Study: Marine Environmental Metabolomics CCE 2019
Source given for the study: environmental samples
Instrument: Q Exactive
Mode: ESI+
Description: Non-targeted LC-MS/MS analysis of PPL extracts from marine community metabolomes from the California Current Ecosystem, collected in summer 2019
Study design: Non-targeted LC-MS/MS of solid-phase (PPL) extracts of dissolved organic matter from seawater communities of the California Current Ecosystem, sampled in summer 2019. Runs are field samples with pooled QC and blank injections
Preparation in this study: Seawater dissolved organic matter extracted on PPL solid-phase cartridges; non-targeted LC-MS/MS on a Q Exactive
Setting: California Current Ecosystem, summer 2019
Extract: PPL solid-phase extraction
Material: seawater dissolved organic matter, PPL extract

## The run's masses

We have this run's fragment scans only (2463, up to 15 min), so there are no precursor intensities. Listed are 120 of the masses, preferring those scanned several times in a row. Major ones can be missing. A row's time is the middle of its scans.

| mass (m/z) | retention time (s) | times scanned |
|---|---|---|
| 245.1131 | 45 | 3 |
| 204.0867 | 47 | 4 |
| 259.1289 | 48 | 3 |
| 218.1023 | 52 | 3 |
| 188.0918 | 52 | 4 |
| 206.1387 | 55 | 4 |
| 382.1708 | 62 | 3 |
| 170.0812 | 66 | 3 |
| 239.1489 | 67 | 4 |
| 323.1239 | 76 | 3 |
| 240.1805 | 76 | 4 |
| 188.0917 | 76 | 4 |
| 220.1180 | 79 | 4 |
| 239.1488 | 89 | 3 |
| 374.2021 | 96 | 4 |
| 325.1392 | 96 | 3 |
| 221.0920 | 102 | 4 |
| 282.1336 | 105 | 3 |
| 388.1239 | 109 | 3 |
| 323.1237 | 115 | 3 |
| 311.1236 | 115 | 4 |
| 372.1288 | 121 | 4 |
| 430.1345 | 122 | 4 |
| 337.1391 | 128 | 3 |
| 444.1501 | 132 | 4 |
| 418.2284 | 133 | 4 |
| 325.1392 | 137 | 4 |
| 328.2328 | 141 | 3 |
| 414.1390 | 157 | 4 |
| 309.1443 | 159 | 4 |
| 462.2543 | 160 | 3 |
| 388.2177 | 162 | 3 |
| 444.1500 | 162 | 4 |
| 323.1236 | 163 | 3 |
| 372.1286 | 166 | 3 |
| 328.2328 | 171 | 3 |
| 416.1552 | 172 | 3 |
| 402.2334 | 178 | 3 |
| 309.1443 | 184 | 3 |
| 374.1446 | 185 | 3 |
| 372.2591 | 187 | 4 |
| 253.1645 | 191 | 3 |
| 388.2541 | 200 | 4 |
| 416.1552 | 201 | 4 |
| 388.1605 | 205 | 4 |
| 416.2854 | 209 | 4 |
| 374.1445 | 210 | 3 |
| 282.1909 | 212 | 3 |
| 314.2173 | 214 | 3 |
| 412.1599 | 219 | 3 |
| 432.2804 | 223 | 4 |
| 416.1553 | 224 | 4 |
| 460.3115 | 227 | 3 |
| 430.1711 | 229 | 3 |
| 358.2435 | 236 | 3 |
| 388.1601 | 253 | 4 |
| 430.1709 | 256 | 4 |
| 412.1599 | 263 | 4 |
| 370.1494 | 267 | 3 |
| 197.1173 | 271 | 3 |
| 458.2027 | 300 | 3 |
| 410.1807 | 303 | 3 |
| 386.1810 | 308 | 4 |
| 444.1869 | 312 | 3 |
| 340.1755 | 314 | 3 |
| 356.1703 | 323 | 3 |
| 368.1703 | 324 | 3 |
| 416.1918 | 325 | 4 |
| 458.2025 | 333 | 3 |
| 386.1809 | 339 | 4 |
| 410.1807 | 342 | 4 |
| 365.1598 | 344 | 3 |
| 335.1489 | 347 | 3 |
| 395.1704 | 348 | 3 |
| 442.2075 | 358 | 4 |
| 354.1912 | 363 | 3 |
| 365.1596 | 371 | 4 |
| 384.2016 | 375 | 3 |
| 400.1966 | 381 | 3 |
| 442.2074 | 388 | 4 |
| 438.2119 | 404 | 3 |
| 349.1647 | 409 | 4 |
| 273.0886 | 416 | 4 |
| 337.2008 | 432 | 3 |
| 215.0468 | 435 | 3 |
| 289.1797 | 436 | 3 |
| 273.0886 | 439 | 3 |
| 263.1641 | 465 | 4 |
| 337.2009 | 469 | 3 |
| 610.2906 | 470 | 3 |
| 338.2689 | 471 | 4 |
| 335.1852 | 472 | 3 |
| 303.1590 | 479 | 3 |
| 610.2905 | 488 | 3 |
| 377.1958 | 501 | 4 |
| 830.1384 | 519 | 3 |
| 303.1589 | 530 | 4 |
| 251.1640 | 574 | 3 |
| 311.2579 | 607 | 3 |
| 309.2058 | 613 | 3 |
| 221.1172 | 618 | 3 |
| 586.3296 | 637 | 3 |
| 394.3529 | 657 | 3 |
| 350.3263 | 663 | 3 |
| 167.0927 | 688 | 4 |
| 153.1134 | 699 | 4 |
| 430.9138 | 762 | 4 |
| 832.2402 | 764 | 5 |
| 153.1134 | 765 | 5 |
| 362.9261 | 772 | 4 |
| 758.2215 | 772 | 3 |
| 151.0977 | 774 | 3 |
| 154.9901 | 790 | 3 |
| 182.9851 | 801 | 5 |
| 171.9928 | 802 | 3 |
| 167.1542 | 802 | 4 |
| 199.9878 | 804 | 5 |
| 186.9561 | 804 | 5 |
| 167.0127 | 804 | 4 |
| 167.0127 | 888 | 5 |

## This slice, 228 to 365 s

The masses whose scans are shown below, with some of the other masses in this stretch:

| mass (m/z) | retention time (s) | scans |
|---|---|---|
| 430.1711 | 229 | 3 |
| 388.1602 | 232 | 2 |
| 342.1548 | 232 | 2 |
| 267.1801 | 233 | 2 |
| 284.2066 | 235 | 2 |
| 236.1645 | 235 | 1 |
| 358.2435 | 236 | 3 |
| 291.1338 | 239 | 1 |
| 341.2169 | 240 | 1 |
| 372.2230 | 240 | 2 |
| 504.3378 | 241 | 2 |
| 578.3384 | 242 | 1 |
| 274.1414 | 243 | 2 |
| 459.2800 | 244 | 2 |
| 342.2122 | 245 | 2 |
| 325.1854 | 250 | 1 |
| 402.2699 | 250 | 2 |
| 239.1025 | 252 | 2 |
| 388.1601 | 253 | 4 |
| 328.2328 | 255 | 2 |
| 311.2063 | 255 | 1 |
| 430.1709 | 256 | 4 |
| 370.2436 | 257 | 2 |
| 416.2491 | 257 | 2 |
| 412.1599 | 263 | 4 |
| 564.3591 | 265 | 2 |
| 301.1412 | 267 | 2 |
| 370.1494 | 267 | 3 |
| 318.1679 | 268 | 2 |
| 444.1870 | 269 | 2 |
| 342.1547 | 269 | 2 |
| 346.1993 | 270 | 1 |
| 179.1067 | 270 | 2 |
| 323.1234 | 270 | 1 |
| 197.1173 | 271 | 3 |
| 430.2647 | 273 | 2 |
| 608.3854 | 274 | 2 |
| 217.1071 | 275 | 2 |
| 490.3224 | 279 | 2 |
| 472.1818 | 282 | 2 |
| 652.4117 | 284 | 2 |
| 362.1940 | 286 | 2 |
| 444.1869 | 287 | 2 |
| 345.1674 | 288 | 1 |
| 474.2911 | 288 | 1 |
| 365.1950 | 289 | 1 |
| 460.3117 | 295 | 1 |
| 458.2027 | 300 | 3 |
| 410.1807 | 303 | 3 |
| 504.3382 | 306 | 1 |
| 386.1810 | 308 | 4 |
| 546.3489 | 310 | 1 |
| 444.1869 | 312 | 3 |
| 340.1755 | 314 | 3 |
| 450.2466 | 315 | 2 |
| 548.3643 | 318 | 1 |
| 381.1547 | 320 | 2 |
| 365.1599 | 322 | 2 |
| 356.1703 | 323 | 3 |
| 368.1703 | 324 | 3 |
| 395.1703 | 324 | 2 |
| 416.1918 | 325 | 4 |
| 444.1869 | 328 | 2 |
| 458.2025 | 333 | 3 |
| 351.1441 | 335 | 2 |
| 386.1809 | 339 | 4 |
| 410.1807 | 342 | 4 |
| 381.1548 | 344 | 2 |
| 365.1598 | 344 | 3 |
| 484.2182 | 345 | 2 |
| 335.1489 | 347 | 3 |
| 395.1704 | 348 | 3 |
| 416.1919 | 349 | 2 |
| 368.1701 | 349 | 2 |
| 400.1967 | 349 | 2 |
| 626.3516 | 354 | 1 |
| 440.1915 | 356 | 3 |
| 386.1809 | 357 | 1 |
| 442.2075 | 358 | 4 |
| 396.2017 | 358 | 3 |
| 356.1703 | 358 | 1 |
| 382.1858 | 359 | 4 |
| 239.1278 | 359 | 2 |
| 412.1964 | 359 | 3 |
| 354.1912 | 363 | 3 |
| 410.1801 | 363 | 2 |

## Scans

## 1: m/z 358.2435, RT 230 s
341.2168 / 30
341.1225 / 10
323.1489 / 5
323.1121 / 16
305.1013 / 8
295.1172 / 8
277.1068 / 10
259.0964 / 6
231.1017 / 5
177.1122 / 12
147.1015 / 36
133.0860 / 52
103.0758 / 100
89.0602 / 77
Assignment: [M+NH4]+ of C15H32O8; a weak lead is COCCOCCOCCOCCOCCOCCOCCO or something close to it. (p = 0.51).
Assigned peaks:
  89.0602 C4H9O2+
  103.0758 C5H11O2+
  133.0860 C6H13O3+
  147.1015 C7H15O3+
  177.1122 C8H17O4+
  341.2168 C15H33O8+
Possible structures for C15H32O8 [M+NH4]+ (probability):
  COCCOCCOCCOCCOCCOCCOCCO 0.40
  something else 0.60

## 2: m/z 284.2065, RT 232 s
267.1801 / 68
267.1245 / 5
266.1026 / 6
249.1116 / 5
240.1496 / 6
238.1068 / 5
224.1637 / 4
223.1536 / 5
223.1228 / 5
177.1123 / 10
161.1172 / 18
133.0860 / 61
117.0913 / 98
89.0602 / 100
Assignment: [M+NH4]+ of C12H26O6; a weak lead is 3,6,9,12,15-Pentaoxaheptadecan-1-ol, CCOCCOCCOCCOCCOCCO or something close to it. (p = 0.51). Class: Organooxygen compounds.
Assigned peaks:
  89.0602 C4H9O2+
  117.0913 C6H13O2+
  133.0860 C6H13O3+
  223.1536 C10H23O5+
  267.1801 C12H27O6+
Possible structures for C12H26O6 [M+NH4]+ (probability):
  3,6,9,12,15-Pentaoxaheptadecan-1-ol, CCOCCOCCOCCOCCOCCO 0.34
  something else 0.66

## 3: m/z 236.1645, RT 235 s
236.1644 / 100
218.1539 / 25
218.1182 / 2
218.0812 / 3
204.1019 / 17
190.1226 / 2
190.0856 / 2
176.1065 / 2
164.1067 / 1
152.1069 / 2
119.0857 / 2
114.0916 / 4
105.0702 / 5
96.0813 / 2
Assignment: Composition C14H22NO2+; not identified further. (p = 1.00).
Assigned peaks:
  96.0813 C6H10N+
  105.0702 C8H9+
  114.0916 C6H12NO+
  119.0857 C9H11+
  152.1069 C9H14NO+
  164.1067 C10H14NO+
  176.1065 C11H14NO+
  190.1226 C12H16NO+
  218.1539 C14H20NO+
  236.1644 precursor

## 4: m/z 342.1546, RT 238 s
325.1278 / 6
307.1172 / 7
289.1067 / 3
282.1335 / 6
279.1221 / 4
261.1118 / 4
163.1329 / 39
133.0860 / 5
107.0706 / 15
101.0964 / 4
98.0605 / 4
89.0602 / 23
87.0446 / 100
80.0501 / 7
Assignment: C16H24NO7+; most likely C16H20O7 as [M+NH4]+. No structure assigned. (p = 0.90).
Assigned peaks:
  87.0446 C4H7O2+
  89.0602 C4H9O2+
  107.0706 C4H11O3+
  133.0860 C6H13O3+
  163.1329 C8H19O3+
  282.1335 C14H20NO5+

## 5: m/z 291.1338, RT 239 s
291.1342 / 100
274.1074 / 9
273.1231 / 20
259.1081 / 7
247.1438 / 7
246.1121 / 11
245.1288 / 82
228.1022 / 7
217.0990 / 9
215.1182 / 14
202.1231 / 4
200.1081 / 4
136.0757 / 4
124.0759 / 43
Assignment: Composition C15H19N2O4+; not identified further. (p = 1.00).
Assigned peaks:
  124.0759 C7H10NO+
  136.0757 C8H10NO+
  200.1081 C13H14NO+
  202.1231 C13H16NO+
  215.1182 C13H15N2O+
  228.1022 C14H14NO2+
  245.1288 C14H17N2O2+
  247.1438 C14H19N2O2+
  259.1081 C14H15N2O3+
  273.1231 C15H17N2O3+
  274.1074 C15H16NO4+
  291.1342 precursor

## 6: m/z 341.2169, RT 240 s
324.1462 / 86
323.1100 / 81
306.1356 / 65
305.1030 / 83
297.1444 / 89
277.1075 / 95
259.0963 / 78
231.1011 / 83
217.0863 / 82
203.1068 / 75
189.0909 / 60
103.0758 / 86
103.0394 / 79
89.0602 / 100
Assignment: Appears at about the same time as scan 1, and together they fit one molecule, C15H32O8, as [M+NH4]+ there and [M+H]+ here. So this ion is probably C15H33O8+.

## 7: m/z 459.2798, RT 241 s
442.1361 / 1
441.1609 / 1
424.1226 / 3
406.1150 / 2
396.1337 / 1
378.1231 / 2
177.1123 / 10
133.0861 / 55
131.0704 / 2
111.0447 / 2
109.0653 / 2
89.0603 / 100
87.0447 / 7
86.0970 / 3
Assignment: [M+H]+ of C20H42O11, probably decaethylene glycol, OCCOCCOCCOCCOCCOCCOCCOCCOCCOCCO. (p = 0.90).
Assigned peaks:
  87.0447 C4H7O2+
  89.0603 C4H9O2+ (*CCOCCO)
  133.0861 C6H13O3+ (*CCOCCOCCO)
  177.1123 C8H17O4+ (*CCOCCOCCOCCO)
Possible structures for C20H42O11 [M+H]+ (probability):
  decaethylene glycol, OCCOCCOCCOCCOCCOCCOCCOCCOCCOCCO 0.90
  something else 0.10

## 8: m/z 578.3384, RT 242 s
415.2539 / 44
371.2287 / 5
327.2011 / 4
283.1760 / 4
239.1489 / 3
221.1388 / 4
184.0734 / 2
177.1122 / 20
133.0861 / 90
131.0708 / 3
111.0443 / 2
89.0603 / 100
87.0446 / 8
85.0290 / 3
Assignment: Tentative composition C24H52NO14+. (p = 0.85).
Assigned peaks:
  87.0446 C4H7O2+
  89.0603 C4H9O2+
  133.0861 C6H13O3+
  177.1122 C8H17O4+
  221.1388 C10H21O5+
  283.1760 C12H27O7+
  371.2287 C16H35O9+
  415.2539 C18H39O10+

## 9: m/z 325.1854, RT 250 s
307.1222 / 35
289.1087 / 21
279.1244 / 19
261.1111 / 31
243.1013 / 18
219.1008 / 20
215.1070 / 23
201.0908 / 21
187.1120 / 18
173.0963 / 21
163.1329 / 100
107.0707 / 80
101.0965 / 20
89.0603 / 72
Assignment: Tentative composition C14H29O8+. (p = 0.60).
Assigned peaks:
  89.0603 C4H9O2+
  101.0965 C6H13O+
  107.0707 C4H11O3+
  163.1329 C8H19O3+
  173.0963 C12H13O+

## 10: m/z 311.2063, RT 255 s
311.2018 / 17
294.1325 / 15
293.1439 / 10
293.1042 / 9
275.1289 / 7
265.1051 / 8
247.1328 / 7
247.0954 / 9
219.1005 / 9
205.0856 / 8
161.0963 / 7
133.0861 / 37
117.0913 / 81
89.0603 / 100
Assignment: [M+H]+ of C14H30O7; a weak lead is CCOCCOCCOCCOCCOCCOCCO or something close to it. (p = 0.50). Class: Organooxygen compounds.
Assigned peaks:
  89.0603 C4H9O2+
  117.0913 C6H13O2+
  133.0861 C6H13O3+
  161.0963 C11H13O+
Possible structures for C14H30O7 [M+H]+ (probability):
  CCOCCOCCOCCOCCOCCOCCO 0.23
  something else 0.77

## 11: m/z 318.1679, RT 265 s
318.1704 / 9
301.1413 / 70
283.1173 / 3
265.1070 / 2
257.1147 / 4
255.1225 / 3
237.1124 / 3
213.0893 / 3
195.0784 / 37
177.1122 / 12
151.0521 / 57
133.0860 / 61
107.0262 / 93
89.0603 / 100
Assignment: [M+NH4]+ of C12H25ClO6; best candidate, uncertain: OCCOCCOCCOCCOCCOCCCl. (p = 0.56).
Assigned peaks:
  89.0603 C4H9O2+
  107.0262 C4H8ClO+
  133.0860 C6H13O3+
  151.0521 C6H12ClO2+
  301.1413 C12H26ClO6+
  318.1704 precursor
Possible structures for C12H25ClO6 [M+NH4]+ (probability):
  OCCOCCOCCOCCOCCOCCCl 0.56
  something else 0.44

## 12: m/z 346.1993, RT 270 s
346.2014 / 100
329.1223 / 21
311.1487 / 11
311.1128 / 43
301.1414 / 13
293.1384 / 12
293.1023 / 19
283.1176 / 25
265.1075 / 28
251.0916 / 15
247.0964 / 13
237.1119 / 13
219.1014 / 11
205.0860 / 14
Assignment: Losses from the precursor: C2H7N to 301.1414.

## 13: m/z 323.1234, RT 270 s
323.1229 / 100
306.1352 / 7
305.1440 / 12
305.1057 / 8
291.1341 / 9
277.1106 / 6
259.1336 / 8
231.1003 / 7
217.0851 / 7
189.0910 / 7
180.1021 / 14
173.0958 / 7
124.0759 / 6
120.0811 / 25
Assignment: Appears at about the same time as scan 11, and the two masses fit one molecule, C12H25ClO6, as [M+NH4]+ there and [M+Na]+ here. From this scan alone: By mass alone: 124.0759 C7H10NO+, 120.0811 C8H10N+.

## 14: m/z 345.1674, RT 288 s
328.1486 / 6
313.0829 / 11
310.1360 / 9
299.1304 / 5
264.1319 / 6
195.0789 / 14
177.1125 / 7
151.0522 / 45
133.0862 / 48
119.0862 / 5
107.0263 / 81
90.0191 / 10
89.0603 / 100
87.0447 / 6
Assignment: [M+H]+ of C14H29ClO7; best candidate, uncertain: OCCOCCOCCOCCOCCOCCOCCCl. (p = 0.51).
Assigned peaks:
  87.0447 C4H7O2+
  89.0603 C4H9O2+
  107.0263 C4H8ClO+
  119.0862 C9H11+
  133.0862 C6H13O3+
  151.0522 C6H12ClO2+
  177.1125 C8H17O4+
  195.0789 C8H16ClO3+
Possible structures for C14H29ClO7 [M+H]+ (probability):
  OCCOCCOCCOCCOCCOCCOCCCl 0.51
  something else 0.49

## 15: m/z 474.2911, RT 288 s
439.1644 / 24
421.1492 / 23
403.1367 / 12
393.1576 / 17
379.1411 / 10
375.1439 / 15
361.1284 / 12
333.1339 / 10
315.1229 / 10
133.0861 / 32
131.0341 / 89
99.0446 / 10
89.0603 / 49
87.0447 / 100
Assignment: Tentative composition C20H44NO11+. (p = 0.53).
Assigned peaks:
  87.0447 C4H7O2+
  89.0603 C4H9O2+
  99.0446 C5H7O2+
  131.0341 C5H7O4+
  133.0861 C6H13O3+

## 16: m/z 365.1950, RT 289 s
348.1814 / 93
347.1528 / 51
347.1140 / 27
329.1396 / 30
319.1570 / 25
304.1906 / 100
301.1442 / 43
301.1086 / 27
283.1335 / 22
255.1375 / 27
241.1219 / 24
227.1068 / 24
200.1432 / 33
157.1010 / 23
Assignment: Unassigned.

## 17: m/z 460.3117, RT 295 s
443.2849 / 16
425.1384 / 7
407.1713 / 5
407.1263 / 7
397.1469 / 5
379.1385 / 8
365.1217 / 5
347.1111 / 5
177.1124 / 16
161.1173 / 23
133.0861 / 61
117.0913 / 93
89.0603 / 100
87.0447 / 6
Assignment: [M+NH4]+ of C20H42O10, probably PEG-10EO, CCOCCOCCOCCOCCOCCOCCOCCOCCOCCO. (p = 0.70).
Assigned peaks:
  87.0447 C4H7O2+
  89.0603 C4H9O2+
  117.0913 C6H13O2+ (*CCOCCOCC)
  133.0861 C6H13O3+
  161.1173 C8H17O3+ (*CCOCCOCCOCC)
  177.1124 C8H17O4+
  443.2849 C20H43O10+
Possible structures for C20H42O10 [M+NH4]+ (probability):
  PEG-10EO, CCOCCOCCOCCOCCOCCOCCOCCOCCOCCO 0.70
  something else 0.30

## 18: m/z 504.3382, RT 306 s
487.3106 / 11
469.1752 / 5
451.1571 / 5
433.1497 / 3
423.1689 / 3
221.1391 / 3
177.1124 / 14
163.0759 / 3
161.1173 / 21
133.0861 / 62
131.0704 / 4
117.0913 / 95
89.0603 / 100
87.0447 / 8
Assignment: [M+NH4]+ of C22H46O11; best candidate, uncertain: CCOCCOCCOCCOCCOCCOCCOCCOCCOCCOCCO. (p = 0.58). Class: Organooxygen compounds.
Assigned peaks:
  87.0447 C4H7O2+
  89.0603 C4H9O2+
  117.0913 C6H13O2+
  131.0704 C6H11O3+
  133.0861 C6H13O3+
  161.1173 C8H17O3+
  177.1124 C8H17O4+
Possible structures for C22H46O11 [M+NH4]+ (probability):
  CCOCCOCCOCCOCCOCCOCCOCCOCCOCCOCCO 0.58
  something else 0.42

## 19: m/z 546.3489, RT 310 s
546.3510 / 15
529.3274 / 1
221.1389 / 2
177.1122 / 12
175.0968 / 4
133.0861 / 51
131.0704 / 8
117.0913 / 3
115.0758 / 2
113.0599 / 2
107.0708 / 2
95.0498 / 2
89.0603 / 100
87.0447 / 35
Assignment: C24H52NO12+; most likely C24H48O12 as [M+NH4]+. No structure assigned. (p = 0.88).
Assigned peaks:
  87.0447 C4H7O2+
  89.0603 C4H9O2+
  131.0704 C6H11O3+
  133.0861 C6H13O3+
  175.0968 C8H15O4+
  177.1122 C8H17O4+
  546.3510 precursor
Possible structures (probability):
  C=COCCOCCOCCOCCOCCOCCOCCOCCOCCOCCOCCO as [M+NH4]+ 0.32
  C1COCCOCCOCCOCCOCCOCCOCCOCCOCCOCCOCCO1 as [M+NH4]+ 0.07
  NCCOCCOCCOCCOCCOCCOCCOCCOCCOCCOCCOCCO as [M+H]+ 0.05
  C=CCOCC(O)COCCOCCOCCOCCOCCOCCOCCOCCOCCO as [M+NH4]+ (in silico) 0.03
  something else 0.53

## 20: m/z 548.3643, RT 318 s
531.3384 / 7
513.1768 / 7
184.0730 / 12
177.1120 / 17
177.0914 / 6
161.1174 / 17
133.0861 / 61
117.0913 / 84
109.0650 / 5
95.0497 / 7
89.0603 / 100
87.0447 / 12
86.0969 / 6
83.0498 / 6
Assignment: Tentative composition C24H54NO12+. (p = 0.60).
Assigned peaks:
  83.0498 C5H7O+
  87.0447 C4H7O2+
  89.0603 C4H9O2+
  95.0497 C6H7O+
  109.0650 C7H9O+
  117.0913 C6H13O2+
  133.0861 C6H13O3+
  161.1174 C8H17O3+
  177.0914 C11H13O2+
  177.1120 C8H17O4+
  531.3384 C24H51O12+

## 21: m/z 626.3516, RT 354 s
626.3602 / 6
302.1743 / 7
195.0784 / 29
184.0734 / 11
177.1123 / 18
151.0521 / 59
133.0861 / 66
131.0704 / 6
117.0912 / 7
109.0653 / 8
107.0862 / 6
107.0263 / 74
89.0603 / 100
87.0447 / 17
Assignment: [M+NH4]+ of C26H53ClO13; a weak lead is OCCOCCOCCOCCOCCOCCOCCOCCOCCOCCOCCOCCOCCCl or something close to it. (p = 0.50).
Assigned peaks:
  87.0447 C4H7O2+
  89.0603 C4H9O2+
  107.0263 C4H8ClO+
  107.0862 C8H11+
  109.0653 C7H9O+
  117.0912 C6H13O2+
  131.0704 C6H11O3+
  133.0861 C6H13O3+
  151.0521 C6H12ClO2+
  177.1123 C8H17O4+
  195.0784 C8H16ClO3+
  626.3602 precursor
Possible structures for C26H53ClO13 [M+NH4]+ (probability):
  OCCOCCOCCOCCOCCOCCOCCOCCOCCOCCOCCOCCOCCCl 0.43
  something else 0.57

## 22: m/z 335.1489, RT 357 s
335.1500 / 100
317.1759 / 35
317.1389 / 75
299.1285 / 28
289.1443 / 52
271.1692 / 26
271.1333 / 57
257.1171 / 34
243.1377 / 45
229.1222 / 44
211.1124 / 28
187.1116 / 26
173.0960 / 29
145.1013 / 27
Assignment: Composition C18H23O6+; not identified further. (p = 1.00).
Assigned peaks:
  145.1013 C11H13+
  173.0960 C12H13O+
  187.1116 C13H15O+
  211.1124 C15H15O+
  229.1222 C15H17O2+
  243.1377 C16H19O2+
  257.1171 C16H17O3+
  271.1333 C17H19O3+
  289.1443 C17H21O4+
  299.1285 C18H19O4+
  317.1389 C18H21O5+
  335.1500 precursor

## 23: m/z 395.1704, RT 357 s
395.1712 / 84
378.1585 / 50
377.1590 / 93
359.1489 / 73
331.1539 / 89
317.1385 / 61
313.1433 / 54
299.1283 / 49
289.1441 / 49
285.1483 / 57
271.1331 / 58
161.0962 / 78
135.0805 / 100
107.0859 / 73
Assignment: C20H27O8+; most likely C20H26O8 as [M+H]+. No structure assigned. (p = 0.94).
Assigned peaks:
  107.0859 C8H11+
  135.0805 C9H11O+
  161.0962 C11H13O+
  271.1331 C17H19O3+
  285.1483 C18H21O3+
  289.1441 C17H21O4+
  299.1283 C18H19O4+
  313.1433 C19H21O4+
  317.1385 C18H21O5+
  331.1539 C19H23O5+
  359.1489 C20H23O6+
  395.1712 precursor

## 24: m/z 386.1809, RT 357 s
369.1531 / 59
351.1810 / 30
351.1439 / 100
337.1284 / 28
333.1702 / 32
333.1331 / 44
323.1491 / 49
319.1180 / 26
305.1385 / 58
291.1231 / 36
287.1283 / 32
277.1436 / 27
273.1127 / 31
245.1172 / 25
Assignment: C18H28NO8+; most likely C18H24O8 as [M+NH4]+. No structure assigned. (p = 0.98).
Assigned peaks:
  245.1172 C15H17O3+
  273.1127 C16H17O4+
  277.1436 C16H21O4+
  287.1283 C17H19O4+
  291.1231 C16H19O5+
  305.1385 C17H21O5+
  319.1180 C17H19O6+
  323.1491 C17H23O6+
  333.1331 C18H21O6+
  337.1284 C17H21O7+
  351.1439 C18H23O7+

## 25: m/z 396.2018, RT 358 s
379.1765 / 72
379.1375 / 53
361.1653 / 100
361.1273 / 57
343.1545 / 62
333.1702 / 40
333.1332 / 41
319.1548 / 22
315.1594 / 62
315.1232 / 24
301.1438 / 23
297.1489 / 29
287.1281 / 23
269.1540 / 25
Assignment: C20H30NO7+; most likely C20H26O7 as [M+NH4]+. No structure assigned. (p = 0.95).
Assigned peaks:
  269.1540 C18H21O2+
  287.1281 C17H19O4+
  297.1489 C19H21O3+
  301.1438 C18H21O4+
  315.1232 C18H19O5+
  315.1594 C19H23O4+
  319.1548 C18H23O5+
  333.1332 C18H21O6+
  333.1702 C19H25O5+
  343.1545 C20H23O5+
  361.1653 C20H25O6+
  379.1765 C20H27O7+

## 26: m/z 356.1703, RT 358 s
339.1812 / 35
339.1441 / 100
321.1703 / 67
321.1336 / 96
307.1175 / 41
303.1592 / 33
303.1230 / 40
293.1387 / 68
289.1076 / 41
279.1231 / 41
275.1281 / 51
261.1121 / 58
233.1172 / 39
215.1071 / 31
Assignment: C17H26NO7+; most likely C17H22O7 as [M+NH4]+. No structure assigned. (p = 0.97).
Assigned peaks:
  215.1071 C14H15O2+
  233.1172 C14H17O3+
  261.1121 C15H17O4+
  275.1281 C16H19O4+
  279.1231 C15H19O5+
  289.1076 C16H17O5+
  293.1387 C16H21O5+
  303.1230 C17H19O5+
  307.1175 C16H19O6+
  321.1336 C17H21O6+
  339.1441 C17H23O7+

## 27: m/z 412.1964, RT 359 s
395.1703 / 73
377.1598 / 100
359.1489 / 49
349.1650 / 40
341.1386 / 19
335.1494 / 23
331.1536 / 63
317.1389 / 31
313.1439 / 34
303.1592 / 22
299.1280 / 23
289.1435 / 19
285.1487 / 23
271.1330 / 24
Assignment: C20H30NO8+; most likely C20H26O8 as [M+NH4]+. No structure assigned. (p = 0.97).
Assigned peaks:
  271.1330 C17H19O3+
  285.1487 C18H21O3+
  289.1435 C17H21O4+
  299.1280 C18H19O4+
  303.1592 C18H23O4+
  313.1439 C19H21O4+
  317.1389 C18H21O5+
  335.1494 C18H23O6+
  341.1386 C20H21O5+
  349.1650 C19H25O6+
  359.1489 C20H23O6+
  377.1598 C20H25O7+
  395.1703 C20H27O8+

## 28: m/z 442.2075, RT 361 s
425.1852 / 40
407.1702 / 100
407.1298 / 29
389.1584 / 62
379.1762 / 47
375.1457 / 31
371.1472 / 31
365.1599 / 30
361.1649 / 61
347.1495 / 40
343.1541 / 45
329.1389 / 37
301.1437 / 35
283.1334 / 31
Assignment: C21H32NO9+; most likely C21H28O9 as [M+NH4]+. No structure assigned. (p = 0.98).
Assigned peaks:
  283.1334 C18H19O3+
  301.1437 C18H21O4+
  329.1389 C19H21O5+
  343.1541 C20H23O5+
  347.1495 C19H23O6+
  361.1649 C20H25O6+
  365.1599 C19H25O7+
  375.1457 C20H23O7+
  379.1762 C20H27O7+
  407.1702 C21H27O8+

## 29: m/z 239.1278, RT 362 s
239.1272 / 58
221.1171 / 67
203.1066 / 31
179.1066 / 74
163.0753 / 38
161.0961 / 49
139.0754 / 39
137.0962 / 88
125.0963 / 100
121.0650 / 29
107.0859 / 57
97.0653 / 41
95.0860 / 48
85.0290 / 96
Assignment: C13H19O4+; most likely C13H18O4 as [M+H]+. No structure assigned. (p = 0.96).
Assigned peaks:
  85.0290 C4H5O2+
  95.0860 C7H11+
  97.0653 C6H9O+
  107.0859 C8H11+
  121.0650 C8H9O+
  125.0963 C8H13O+
  137.0962 C9H13O+
  139.0754 C8H11O2+
  161.0961 C11H13O+
  163.0753 C10H11O2+
  179.1066 C11H15O2+
  203.1066 C13H15O2+
  221.1171 C13H17O3+
  239.1272 precursor

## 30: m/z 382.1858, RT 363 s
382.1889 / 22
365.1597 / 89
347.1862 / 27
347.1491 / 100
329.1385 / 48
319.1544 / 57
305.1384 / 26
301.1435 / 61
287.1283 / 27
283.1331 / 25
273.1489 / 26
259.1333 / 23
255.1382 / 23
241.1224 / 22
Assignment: C19H28NO7+; most likely C19H24O7 as [M+NH4]+. No structure assigned. (p = 0.97).
Assigned peaks:
  241.1224 C16H17O2+
  255.1382 C17H19O2+
  259.1333 C16H19O3+
  273.1489 C17H21O3+
  283.1331 C18H19O3+
  287.1283 C17H19O4+
  301.1435 C18H21O4+
  305.1384 C17H21O5+
  319.1544 C18H23O5+
  329.1385 C19H21O5+
  347.1491 C19H23O6+
  365.1597 C19H25O7+
  382.1889 precursor

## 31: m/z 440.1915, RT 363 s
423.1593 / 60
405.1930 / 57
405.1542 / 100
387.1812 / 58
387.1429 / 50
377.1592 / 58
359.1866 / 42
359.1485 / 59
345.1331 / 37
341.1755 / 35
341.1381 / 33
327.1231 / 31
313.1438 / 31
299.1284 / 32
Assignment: C21H30NO9+; most likely C21H26O9 as [M+NH4]+. No structure assigned. (p = 0.96).
Assigned peaks:
  299.1284 C18H19O4+
  313.1438 C19H21O4+
  327.1231 C19H19O5+
  345.1331 C19H21O6+
  405.1542 C21H25O8+

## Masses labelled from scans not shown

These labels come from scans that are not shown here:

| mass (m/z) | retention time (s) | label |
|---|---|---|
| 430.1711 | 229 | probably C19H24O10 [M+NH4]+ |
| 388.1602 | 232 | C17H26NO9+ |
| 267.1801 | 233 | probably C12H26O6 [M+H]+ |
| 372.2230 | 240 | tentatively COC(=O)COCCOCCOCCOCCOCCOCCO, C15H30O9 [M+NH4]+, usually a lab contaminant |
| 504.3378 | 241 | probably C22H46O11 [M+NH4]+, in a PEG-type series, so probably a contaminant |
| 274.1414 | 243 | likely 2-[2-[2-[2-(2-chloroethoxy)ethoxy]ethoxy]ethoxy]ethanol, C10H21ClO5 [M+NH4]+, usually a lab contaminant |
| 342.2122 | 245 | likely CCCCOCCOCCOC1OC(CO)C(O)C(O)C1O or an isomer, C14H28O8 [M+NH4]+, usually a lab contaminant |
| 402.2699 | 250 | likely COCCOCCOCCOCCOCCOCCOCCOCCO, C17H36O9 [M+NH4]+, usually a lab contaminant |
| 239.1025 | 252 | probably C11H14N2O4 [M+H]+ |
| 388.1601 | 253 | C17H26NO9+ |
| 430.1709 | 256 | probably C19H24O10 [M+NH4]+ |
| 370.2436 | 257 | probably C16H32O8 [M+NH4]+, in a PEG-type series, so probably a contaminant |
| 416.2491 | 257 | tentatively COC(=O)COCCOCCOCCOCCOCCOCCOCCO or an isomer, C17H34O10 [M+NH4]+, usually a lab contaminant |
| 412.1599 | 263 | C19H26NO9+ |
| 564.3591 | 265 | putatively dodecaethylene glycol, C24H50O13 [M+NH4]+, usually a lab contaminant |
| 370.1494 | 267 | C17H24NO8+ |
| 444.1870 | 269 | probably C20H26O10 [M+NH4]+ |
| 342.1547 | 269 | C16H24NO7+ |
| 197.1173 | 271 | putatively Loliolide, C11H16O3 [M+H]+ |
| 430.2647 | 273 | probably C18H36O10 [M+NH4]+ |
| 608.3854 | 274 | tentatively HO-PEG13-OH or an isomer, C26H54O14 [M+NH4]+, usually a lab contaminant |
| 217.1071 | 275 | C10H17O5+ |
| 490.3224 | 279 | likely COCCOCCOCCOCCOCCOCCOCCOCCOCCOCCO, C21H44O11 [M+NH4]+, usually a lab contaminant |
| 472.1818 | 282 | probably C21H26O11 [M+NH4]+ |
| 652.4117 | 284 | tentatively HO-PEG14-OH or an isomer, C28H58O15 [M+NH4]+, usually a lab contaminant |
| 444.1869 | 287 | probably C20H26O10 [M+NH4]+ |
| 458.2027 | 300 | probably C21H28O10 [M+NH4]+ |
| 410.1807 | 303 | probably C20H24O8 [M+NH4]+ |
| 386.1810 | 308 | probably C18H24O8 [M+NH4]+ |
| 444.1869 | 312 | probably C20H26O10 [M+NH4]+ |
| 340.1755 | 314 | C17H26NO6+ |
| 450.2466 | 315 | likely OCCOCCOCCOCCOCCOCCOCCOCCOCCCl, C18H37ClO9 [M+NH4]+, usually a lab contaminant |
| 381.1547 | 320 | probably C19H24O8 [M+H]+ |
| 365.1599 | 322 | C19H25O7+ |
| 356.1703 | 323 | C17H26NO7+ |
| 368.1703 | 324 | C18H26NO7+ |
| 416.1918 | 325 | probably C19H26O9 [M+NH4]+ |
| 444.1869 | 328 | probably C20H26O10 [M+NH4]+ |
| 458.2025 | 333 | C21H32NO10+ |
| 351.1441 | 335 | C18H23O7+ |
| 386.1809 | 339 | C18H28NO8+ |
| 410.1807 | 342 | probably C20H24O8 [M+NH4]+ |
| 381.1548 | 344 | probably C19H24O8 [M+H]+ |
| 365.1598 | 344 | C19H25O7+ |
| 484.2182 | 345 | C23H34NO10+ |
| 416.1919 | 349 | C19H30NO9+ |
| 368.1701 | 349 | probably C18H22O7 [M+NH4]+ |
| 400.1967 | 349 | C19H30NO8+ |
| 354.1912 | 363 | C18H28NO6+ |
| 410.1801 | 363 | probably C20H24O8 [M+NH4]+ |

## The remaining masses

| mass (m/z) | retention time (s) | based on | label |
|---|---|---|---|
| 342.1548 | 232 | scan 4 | probably C16H20O7 [M+NH4]+ |
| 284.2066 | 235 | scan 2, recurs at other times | tentatively 3,6,9,12,15-Pentaoxaheptadecan-1-ol or an isomer, C12H26O6 [M+NH4]+, usually a lab contaminant (perhaps background, or a peak's tail) |
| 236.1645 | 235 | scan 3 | C14H22NO2+ |
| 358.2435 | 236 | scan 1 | tentatively COCCOCCOCCOCCOCCOCCOCCO or an isomer, C15H32O8 [M+NH4]+, usually a lab contaminant |
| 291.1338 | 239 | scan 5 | C15H19N2O4+ |
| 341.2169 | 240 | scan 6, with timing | probably [M+H]+ of the molecule that gives 358.2435 (tentatively COCCOCCOCCOCCOCCOCCOCCO or an isomer), usually a lab contaminant |
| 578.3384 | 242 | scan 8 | tentatively C24H52NO14+ |
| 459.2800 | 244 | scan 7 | likely decaethylene glycol, C20H42O11 [M+H]+, usually a lab contaminant |
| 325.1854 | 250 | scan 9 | tentatively C14H29O8+ |
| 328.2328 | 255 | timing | probably [M+NH4]+ of the molecule that gives 311.2063 (tentatively CCOCCOCCOCCOCCOCCOCCO or an isomer), usually a lab contaminant |
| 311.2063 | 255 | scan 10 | tentatively CCOCCOCCOCCOCCOCCOCCO or an isomer, C14H30O7 [M+H]+, usually a lab contaminant |
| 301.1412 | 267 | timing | probably [M+H]+ of the molecule that gives 318.1679 (tentatively OCCOCCOCCOCCOCCOCCCl), usually a lab contaminant |
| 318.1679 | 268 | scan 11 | tentatively OCCOCCOCCOCCOCCOCCCl, C12H25ClO6 [M+NH4]+, usually a lab contaminant |
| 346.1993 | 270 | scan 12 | unknown |
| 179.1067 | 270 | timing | probably [M+H-H2O]+ of the molecule that gives 197.1173 (putatively Loliolide) |
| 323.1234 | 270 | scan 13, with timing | probably [M+Na]+ of the molecule that gives 318.1679 (tentatively OCCOCCOCCOCCOCCOCCCl), usually a lab contaminant |
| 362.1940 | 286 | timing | probably [M+NH4]+ of the molecule that gives 345.1674 (tentatively OCCOCCOCCOCCOCCOCCOCCCl), usually a lab contaminant |
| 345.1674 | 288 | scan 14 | tentatively OCCOCCOCCOCCOCCOCCOCCCl, C14H29ClO7 [M+H]+, usually a lab contaminant |
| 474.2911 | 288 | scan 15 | tentatively C20H44NO11+ |
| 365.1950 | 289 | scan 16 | unknown |
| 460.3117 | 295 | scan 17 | likely PEG-10EO, C20H42O10 [M+NH4]+, usually a lab contaminant |
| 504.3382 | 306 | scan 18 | tentatively CCOCCOCCOCCOCCOCCOCCOCCOCCOCCOCCO, C22H46O11 [M+NH4]+, usually a lab contaminant |
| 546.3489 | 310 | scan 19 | probably C24H48O12 [M+NH4]+, in a PEG-type series, so probably a contaminant |
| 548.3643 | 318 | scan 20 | tentatively C24H54NO12+, in a PEG-type series, so probably a contaminant |
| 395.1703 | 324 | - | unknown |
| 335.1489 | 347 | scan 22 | C18H23O6+ |
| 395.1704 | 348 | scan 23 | probably C20H26O8 [M+H]+ |
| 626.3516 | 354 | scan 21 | tentatively OCCOCCOCCOCCOCCOCCOCCOCCOCCOCCOCCOCCOCCCl or an isomer, C26H53ClO13 [M+NH4]+, usually a lab contaminant |
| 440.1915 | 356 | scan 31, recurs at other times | probably C21H26O9 [M+NH4]+ (perhaps background, or a peak's tail) |
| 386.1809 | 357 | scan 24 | probably C18H24O8 [M+NH4]+ |
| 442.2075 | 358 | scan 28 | probably C21H28O9 [M+NH4]+ |
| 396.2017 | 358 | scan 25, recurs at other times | probably C20H26O7 [M+NH4]+ (perhaps background, or a peak's tail) |
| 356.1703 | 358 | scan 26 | probably C17H22O7 [M+NH4]+ |
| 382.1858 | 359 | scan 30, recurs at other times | probably C19H24O7 [M+NH4]+ (perhaps background, or a peak's tail) |
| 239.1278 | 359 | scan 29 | probably C13H18O4 [M+H]+ |
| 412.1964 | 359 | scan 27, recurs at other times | probably C20H26O8 [M+NH4]+ (perhaps background, or a peak's tail) |

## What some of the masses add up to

- At 236 s, 2 masses probably come from one molecule, tentatively COCCOCCOCCOCCOCCOCCOCCO or an isomer (C15H32O8), usually a lab contaminant: 358.2435 [M+NH4]+ and 341.2169 [M+H]+.
- At 255 s, 2 masses probably come from one molecule, tentatively CCOCCOCCOCCOCCOCCOCCO or an isomer (C14H30O7), usually a lab contaminant: 311.2063 [M+H]+ and 328.2328 [M+NH4]+.
- At 268 s, 3 masses probably come from one molecule, tentatively OCCOCCOCCOCCOCCOCCCl (C12H25ClO6), usually a lab contaminant: 318.1679 [M+NH4]+, 301.1412 [M+H]+ and 323.1234 [M+Na]+.
- At 271 s, 2 masses probably come from one molecule, putatively Loliolide (C11H16O3): 197.1173 [M+H]+ and 179.1067 [M+H-H2O]+.
- At 288 s, 2 masses probably come from one molecule, tentatively OCCOCCOCCOCCOCCOCCOCCCl (C14H29ClO7), usually a lab contaminant: 345.1674 [M+H]+ and 362.1940 [M+NH4]+.